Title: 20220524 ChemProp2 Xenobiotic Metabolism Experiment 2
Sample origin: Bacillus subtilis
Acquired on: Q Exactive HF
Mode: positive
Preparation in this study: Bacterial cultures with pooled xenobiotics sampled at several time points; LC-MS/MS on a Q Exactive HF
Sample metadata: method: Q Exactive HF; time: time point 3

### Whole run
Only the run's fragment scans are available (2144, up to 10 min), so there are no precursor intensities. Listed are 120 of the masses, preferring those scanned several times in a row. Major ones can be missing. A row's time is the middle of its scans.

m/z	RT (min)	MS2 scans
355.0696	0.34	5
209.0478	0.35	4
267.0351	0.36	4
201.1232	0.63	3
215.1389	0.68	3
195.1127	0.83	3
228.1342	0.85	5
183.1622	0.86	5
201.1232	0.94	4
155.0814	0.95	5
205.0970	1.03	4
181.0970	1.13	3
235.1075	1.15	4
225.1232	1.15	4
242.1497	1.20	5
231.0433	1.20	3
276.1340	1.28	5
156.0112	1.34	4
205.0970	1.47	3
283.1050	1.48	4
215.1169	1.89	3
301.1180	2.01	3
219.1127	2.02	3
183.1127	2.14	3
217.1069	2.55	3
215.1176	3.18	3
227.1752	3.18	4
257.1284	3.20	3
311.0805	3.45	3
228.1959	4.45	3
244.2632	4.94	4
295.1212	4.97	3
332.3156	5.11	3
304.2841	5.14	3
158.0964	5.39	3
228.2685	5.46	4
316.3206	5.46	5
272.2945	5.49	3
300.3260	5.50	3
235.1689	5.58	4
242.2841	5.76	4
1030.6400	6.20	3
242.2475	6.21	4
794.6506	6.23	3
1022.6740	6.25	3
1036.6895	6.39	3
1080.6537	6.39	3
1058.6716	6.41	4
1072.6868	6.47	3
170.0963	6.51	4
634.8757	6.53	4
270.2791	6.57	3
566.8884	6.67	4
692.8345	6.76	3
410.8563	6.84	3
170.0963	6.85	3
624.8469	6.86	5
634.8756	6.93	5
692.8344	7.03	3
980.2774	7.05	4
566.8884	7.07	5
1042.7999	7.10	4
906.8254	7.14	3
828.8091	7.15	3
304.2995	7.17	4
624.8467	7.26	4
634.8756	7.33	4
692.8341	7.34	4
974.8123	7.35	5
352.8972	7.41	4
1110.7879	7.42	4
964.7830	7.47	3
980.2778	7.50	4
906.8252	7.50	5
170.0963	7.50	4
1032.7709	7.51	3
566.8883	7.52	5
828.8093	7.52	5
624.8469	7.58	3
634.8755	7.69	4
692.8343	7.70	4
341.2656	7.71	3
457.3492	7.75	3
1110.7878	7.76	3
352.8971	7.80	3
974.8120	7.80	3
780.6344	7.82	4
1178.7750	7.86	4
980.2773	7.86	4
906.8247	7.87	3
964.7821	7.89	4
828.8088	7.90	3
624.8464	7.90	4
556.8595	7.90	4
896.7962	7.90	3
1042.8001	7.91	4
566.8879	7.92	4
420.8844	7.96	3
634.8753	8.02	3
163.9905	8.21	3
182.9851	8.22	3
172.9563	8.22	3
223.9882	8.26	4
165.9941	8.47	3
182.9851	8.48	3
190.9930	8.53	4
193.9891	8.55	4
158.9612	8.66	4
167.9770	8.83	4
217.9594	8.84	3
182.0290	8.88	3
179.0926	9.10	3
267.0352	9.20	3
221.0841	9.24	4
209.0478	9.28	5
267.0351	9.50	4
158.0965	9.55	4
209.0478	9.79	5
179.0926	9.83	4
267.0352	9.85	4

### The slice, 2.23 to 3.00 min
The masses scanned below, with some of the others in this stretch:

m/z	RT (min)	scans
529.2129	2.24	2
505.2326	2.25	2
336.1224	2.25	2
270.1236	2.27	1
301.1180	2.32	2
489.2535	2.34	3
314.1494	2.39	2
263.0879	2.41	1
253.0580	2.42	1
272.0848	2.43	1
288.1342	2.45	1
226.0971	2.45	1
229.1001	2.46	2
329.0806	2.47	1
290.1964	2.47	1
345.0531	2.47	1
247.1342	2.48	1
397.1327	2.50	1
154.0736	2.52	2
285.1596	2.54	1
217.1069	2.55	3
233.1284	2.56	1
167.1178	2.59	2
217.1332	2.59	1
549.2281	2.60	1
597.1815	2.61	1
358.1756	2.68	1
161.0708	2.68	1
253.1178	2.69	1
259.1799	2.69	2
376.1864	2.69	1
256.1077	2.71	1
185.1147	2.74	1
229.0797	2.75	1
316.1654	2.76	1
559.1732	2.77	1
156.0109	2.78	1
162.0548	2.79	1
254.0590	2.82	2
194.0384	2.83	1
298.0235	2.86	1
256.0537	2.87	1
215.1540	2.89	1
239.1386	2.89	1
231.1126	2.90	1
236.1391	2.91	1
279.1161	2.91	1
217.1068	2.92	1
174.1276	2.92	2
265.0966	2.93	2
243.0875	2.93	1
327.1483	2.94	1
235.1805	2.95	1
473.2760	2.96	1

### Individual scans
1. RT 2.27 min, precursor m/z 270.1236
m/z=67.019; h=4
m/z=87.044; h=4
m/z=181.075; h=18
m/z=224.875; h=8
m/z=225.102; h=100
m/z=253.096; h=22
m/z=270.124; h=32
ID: C15H16N3O2+; most likely C15H15N3O2 as [M+H]+. No structure assigned. Estimated probability 0.78.
Fragment ions:
- 87.044 C4H7O2+
- 181.075 C12H9N2+
- 225.102 C14H13N2O+
- 253.096 C15H13N2O2+
- 270.124 C15H16N3O2+ precursor

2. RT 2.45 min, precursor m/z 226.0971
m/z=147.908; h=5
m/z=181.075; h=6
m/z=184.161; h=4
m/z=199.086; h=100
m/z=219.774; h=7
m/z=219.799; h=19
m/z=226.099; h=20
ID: C13H12N3O+; most likely C13H11N3O as [M+H]+. No structure assigned. This scan alone may not settle the call. Estimated probability 0.90.
Ranked candidates for C13H11N3O [M+H]+:
- 1-methyl-9H-pyrido[3,4-b]indole-3-carboxamide, Cc1nc(C(N)=O)cc2c1[nH]c1ccccc12, p=0.37
- not listed, p=0.63
Fragment ions:
- 199.086 C12H11N2O+
- 226.099 C13H12N3O+ precursor

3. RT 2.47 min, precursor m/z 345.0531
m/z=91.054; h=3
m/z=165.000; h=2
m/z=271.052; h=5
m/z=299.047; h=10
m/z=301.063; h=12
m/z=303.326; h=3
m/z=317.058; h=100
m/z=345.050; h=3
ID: Neutral losses: CO to 317.058, CO2 to 301.063. No confident formula. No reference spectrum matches.

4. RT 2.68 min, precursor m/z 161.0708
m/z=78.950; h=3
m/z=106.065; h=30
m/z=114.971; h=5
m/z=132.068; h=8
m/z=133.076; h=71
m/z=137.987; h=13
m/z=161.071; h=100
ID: C9H9N2O+; most likely C9H8N2O as [M+H]+. No structure assigned. Estimated probability 0.98.
Ranked candidates for C9H8N2O [M+H]+:
- N-(1H-indol-3-yl)formamide, O=CNc1c[nH]c2ccccc12, p=0.20
- 4-(1,3-oxazol-5-yl)aniline, Nc1ccc(-c2cnco2)cc1, p=0.04
- not listed, p=0.76
Fragment ions:
- 106.065 C7H8N+
- 132.068 C8H8N2+•
- 133.076 C8H9N2+
- 161.071 C9H9N2O+ precursor

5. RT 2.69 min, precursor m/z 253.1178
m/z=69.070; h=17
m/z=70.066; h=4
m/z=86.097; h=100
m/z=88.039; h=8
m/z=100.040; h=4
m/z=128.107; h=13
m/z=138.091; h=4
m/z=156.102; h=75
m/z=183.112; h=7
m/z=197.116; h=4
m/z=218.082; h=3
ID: Ion formula C12H17N2O4+; adduct and structure open. Estimated probability 0.98. Class: Carboxylic acids and derivatives.
Fragment ions:
- 69.070 C5H9+
- 86.097 C5H12N+
- 88.039 C3H6NO2+
- 100.040 C4H6NO2+
- 128.107 C7H14NO+
- 138.091 C8H12NO+
- 156.102 C8H14NO2+
- 183.112 C9H15N2O2+

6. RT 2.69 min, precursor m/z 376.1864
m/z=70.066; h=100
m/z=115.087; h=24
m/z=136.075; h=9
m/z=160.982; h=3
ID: C19H26N3O5+; most likely C19H25N3O5 as [M+H]+. No structure assigned. Estimated probability 0.97. Class: Carboxylic acids and derivatives.
Ranked candidates for C19H25N3O5 [M+H]+:
- CC(C)C(=O)C(=O)NC(Cc1ccc(O)cc1)C(=O)N1CCCC1C(N)=O (in silico), p=0.14
- not listed, p=0.86
Fragment ions:
- 70.066 C4H8N+
- 115.087 C5H11N2O+
- 136.075 C8H10NO+

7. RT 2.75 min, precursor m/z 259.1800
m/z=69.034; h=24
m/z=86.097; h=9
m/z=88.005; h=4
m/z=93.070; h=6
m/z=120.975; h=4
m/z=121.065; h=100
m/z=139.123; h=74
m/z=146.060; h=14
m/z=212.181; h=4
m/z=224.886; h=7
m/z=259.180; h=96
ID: Ion formula C16H23N2O+; adduct and structure open. Estimated probability 0.98.
Fragment ions:
- 69.034 C4H5O+
- 86.097 C5H12N+
- 93.070 C7H9+
- 121.065 C8H9O+
- 139.123 C8H15N2+
- 146.060 C9H8NO+
- 259.180 C16H23N2O+ precursor

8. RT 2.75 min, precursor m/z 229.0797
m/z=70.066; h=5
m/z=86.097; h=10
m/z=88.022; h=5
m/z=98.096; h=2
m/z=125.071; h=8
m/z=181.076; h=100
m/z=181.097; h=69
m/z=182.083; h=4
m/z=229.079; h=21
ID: Neutral losses: CH4S to 181.076. No confident formula. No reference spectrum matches.

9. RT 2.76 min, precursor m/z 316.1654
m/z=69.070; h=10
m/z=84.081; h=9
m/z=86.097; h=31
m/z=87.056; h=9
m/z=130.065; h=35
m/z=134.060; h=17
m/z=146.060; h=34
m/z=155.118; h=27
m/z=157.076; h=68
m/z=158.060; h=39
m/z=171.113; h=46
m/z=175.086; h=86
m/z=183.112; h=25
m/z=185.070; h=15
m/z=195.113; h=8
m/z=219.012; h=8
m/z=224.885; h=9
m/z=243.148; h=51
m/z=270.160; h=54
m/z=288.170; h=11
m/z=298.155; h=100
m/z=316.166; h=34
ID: [M+H]+ of C17H21N3O3; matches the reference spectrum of CC(C)CC1NC(=O)C2CC3(O)c4ccccc4NC3N2C1=O. Regioisomers cannot be ruled out by MS2.
Fragment ions:
- 84.081 C5H10N+
- 86.097 C5H12N+
- 130.065 C9H8N+
- 134.060 C8H8NO+
- 146.060 C9H8NO+
- 155.118 C8H15N2O+
- 157.076 C10H9N2+
- 158.060 C10H8NO+
- 171.113 C8H15N2O2+
- 175.086 C10H11N2O+
- 183.112 C9H15N2O2+
- 185.070 C11H9N2O+
- 195.113 C10H15N2O2+
- 243.148 C15H19N2O+
- 270.160 C16H20N3O+
- 288.170 C16H22N3O2+
- 298.155 C17H20N3O2+
- 316.166 C17H22N3O3+ precursor

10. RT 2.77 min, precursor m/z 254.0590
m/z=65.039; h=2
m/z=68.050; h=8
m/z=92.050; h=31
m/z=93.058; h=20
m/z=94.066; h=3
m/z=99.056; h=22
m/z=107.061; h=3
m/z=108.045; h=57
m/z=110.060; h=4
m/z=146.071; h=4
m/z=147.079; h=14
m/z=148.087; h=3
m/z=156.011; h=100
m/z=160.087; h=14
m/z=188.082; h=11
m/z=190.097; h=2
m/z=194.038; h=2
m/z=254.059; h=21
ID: C10H12N3O3S+; most likely C10H11N3O3S as [M+H]+. No structure assigned. Estimated probability 1.00. Class: Benzene and substituted derivatives.
Fragment ions:
- 68.050 C4H6N+
- 92.050 C6H6N+
- 93.058 C6H7N+•
- 99.056 C4H7N2O+
- 108.045 C6H6NO+
- 146.071 C8H8N3+
- 147.079 C8H9N3+•
- 156.011 C6H6NO2S+
- 160.087 C9H10N3+
- 188.082 C10H10N3O+
- 254.059 C10H12N3O3S+ precursor

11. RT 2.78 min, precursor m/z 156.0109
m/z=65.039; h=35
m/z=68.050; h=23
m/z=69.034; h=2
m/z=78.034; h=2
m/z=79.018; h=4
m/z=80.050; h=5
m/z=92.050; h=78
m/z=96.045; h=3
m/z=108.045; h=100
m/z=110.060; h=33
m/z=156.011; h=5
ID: Ion formula C6H6NO2S+; adduct and structure open. Estimated probability 1.00. Class: Benzene and substituted derivatives. Possibly formed in the source.
Fragment ions:
- 65.039 C5H5+
- 68.050 C4H6N+
- 79.018 C5H3O+
- 80.050 C5H6N+
- 92.050 C6H6N+
- 108.045 C6H6NO+
- 156.011 C6H6NO2S+ precursor

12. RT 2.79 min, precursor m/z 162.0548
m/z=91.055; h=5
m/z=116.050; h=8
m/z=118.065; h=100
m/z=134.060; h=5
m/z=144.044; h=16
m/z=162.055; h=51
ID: Level 2: Indole-3-carboxylic acid | C9H7NO2 | [M+H]+ | O=C(O)c1c[nH]c2ccccc12 A positional isomer or stereoisomer could give the same spectrum. Class: Organoheterocyclic compounds / Indoles and derivatives.
Fragment ions:
- 91.055 C7H7+
- 116.050 C8H6N+
- 118.065 C8H8N+
- 134.060 C8H8NO+
- 144.044 C9H6NO+
- 162.055 C9H8NO2+ precursor

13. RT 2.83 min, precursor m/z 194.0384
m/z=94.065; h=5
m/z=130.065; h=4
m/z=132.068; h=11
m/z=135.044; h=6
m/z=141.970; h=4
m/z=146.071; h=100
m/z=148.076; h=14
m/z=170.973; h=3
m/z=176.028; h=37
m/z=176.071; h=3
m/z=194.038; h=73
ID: Formula C8H7N3OS ([M+H]+), rings plus double bonds: 7. No structure assigned.
Fragment ions:
- 94.065 C6H8N+
- 132.068 C8H8N2+•
- 146.071 C8H8N3+
- 176.028 C8H6N3S+
- 194.038 C8H8N3OS+ precursor

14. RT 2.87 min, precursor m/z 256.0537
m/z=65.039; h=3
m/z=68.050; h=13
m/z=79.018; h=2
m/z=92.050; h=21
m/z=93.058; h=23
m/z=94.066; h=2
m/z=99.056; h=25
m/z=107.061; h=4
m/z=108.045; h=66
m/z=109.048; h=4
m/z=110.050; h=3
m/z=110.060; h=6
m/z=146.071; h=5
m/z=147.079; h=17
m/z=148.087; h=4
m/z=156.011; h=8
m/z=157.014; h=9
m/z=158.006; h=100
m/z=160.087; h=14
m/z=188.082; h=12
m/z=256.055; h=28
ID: Formula only (level 4): C13H9N3OS, [M+H]+.
Fragment ions:
- 92.050 C6H6N+
- 108.045 C6H6NO+
- 256.055 C13H10N3OS+ precursor

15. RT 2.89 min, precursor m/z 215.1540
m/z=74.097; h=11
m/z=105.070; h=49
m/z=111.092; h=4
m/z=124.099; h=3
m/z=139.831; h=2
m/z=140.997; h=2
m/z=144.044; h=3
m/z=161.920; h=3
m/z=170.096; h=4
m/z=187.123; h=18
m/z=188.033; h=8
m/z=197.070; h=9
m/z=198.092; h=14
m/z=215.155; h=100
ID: Ion formula C14H19N2+; adduct and structure open. Estimated probability 0.97.
Fragment ions:
- 74.097 C4H12N+
- 105.070 C8H9+
- 111.092 C6H11N2+
- 170.096 C12H12N+
- 187.123 C12H15N2+
- 215.155 C14H19N2+ precursor

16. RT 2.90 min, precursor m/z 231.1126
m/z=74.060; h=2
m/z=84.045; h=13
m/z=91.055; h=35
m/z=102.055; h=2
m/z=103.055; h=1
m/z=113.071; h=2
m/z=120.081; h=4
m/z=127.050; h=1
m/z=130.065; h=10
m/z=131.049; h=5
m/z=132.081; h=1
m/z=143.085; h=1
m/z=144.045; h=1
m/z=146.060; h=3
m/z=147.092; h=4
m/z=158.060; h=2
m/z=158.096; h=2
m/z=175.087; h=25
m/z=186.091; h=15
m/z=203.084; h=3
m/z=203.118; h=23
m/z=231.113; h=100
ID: Ion formula C13H15N2O2+; adduct and structure open. Estimated probability 0.99.
Fragment ions:
- 74.060 C3H8NO+
- 84.045 C4H6NO+
- 91.055 C7H7+
- 102.055 C4H8NO2+
- 113.071 C5H9N2O+
- 120.081 C8H10N+
- 130.065 C9H8N+
- 131.049 C9H7O+
- 146.060 C9H8NO+
- 147.092 C9H11N2+
- 158.060 C10H8NO+
- 158.096 C11H12N+
- 175.087 C10H11N2O+
- 186.091 C12H12NO+
- 203.118 C12H15N2O+
- 231.113 C13H15N2O2+ precursor

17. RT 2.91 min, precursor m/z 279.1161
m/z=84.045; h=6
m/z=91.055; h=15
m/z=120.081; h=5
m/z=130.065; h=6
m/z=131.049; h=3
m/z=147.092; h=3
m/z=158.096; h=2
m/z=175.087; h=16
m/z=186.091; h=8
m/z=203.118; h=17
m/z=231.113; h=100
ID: C14H19N2O2S+; most likely C14H18N2O2S as [M+H]+. No structure assigned. Estimated probability 1.00. Class: Carboxylic acids and derivatives.
Ranked candidates for C14H18N2O2S [M+H]+:
- 3-benzyl-6-(2-methylsulfanylethyl)piperazine-2,5-dione, CSCCC1NC(=O)C(Cc2ccccc2)NC1=O (in silico), p=0.21
- not listed, p=0.79
Fragment ions:
- 84.045 C4H6NO+
- 91.055 C7H7+
- 120.081 C8H10N+
- 130.065 C9H8N+
- 175.087 C10H11N2O+
- 186.091 C12H12NO+
- 203.118 C12H15N2O+
- 231.113 C13H15N2O2+

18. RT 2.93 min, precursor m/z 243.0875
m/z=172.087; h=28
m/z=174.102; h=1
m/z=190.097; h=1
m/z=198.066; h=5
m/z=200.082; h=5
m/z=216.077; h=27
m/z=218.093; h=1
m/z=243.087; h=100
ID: lumichrome, C12H10N4O2, [M+H]+, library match (level 2). SMILES Cc1cc2nc3nc(O)nc(O)c3nc2cc1C No standard was run, so an isomer is possible. Class: Organoheterocyclic compounds > Pteridines and derivatives.
Fragment ions:
- 172.087 C10H10N3+
- 198.066 C11H8N3O+
- 200.082 C11H10N3O+
- 216.077 C11H10N3O2+
- 243.087 C12H11N4O2+ precursor

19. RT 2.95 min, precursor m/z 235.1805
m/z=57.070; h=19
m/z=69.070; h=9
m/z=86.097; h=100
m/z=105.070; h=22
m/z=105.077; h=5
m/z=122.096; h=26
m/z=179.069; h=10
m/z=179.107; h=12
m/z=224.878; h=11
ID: C14H23N2O+; most likely C14H22N2O as [M+H]+. No structure assigned. Estimated probability 0.98. Class: Carboxylic acids and derivatives.
Fragment ions:
- 57.070 C4H9+
- 69.070 C5H9+
- 86.097 C5H12N+
- 105.070 C8H9+
- 122.096 C8H12N+

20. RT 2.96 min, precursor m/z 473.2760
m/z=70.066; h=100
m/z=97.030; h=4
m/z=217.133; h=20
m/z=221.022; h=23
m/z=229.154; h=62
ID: Ion formula probably C25H37N4O5+. Estimated probability 0.64.
Fragment ions:
- 70.066 C4H8N+
- 217.133 C13H17N2O+
- 229.154 C11H21N2O3+

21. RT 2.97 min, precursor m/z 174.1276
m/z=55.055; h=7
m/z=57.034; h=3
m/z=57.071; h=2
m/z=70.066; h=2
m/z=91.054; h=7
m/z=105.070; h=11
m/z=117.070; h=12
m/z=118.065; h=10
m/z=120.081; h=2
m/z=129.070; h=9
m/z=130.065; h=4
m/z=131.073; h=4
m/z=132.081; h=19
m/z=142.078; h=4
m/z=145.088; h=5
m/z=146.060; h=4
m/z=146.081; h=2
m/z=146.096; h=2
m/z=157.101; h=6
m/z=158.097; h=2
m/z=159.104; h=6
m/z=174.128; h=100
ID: Ion formula C12H16N+; adduct and structure open. Estimated probability 1.00.
Fragment ions:
- 55.055 C4H7+
- 57.071 C4H9+
- 70.066 C4H8N+
- 91.054 C7H7+
- 105.070 C8H9+
- 117.070 C9H9+
- 118.065 C8H8N+
- 120.081 C8H10N+
- 129.070 C10H9+
- 130.065 C9H8N+
- 131.073 C9H9N+•
- 132.081 C9H10N+
- 142.078 C11H10+•
- 145.088 C10H11N+•
- 146.096 C10H12N+
- 157.101 C12H13+
- 158.097 C11H12N+
- 159.104 C11H13N+•
- 174.128 C12H16N+ precursor

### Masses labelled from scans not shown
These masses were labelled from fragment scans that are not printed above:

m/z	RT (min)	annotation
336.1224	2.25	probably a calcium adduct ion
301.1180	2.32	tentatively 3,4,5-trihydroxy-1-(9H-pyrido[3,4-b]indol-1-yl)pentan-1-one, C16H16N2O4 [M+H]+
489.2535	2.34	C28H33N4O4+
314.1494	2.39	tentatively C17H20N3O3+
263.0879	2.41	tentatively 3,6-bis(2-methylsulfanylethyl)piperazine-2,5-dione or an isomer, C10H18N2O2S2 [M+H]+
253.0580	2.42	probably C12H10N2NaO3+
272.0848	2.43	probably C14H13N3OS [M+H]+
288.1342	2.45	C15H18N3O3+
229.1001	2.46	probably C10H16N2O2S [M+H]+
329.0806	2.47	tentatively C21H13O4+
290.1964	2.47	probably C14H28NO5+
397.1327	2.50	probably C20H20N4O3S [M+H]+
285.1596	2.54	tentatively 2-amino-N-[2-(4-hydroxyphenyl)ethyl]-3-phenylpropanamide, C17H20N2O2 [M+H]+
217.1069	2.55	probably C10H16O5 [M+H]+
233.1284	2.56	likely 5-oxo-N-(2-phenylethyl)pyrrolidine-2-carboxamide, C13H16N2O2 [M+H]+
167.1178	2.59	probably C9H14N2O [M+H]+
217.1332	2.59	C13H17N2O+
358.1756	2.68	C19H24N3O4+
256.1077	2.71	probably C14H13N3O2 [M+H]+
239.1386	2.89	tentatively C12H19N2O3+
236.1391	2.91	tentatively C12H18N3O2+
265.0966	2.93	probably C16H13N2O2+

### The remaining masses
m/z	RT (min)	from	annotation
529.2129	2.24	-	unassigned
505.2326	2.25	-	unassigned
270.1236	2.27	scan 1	probably C15H15N3O2 [M+H]+
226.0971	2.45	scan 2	probably C13H11N3O [M+H]+
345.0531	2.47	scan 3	unassigned
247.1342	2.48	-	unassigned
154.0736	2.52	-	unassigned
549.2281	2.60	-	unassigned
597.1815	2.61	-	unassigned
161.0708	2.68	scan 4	probably C9H8N2O [M+H]+
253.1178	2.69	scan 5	C12H17N2O4+
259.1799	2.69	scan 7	C16H23N2O+
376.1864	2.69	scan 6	probably C19H25N3O5 [M+H]+
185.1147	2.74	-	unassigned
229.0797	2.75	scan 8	unassigned
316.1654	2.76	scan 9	putatively CC(C)CC1NC(=O)C2CC3(O)c4ccccc4NC3N2C1=O or an isomer, C17H21N3O3 [M+H]+
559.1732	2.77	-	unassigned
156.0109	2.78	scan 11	C6H6NO2S+
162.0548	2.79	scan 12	putatively Indole-3-carboxylic acid, C9H7NO2 [M+H]+
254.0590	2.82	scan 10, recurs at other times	probably C10H11N3O3S [M+H]+ (perhaps background, or a peak's tail)
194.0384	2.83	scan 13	probably C8H7N3OS [M+H]+
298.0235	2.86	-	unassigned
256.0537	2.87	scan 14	probably C13H9N3OS [M+H]+
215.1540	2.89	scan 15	C14H19N2+
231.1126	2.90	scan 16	C13H15N2O2+
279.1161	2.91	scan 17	probably C14H18N2O2S [M+H]+
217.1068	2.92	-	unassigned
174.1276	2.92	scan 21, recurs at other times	C12H16N+ (perhaps background, or a peak's tail)
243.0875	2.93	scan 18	putatively lumichrome, C12H10N4O2 [M+H]+
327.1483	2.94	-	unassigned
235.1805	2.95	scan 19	probably C14H22N2O [M+H]+
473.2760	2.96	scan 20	tentatively C25H37N4O5+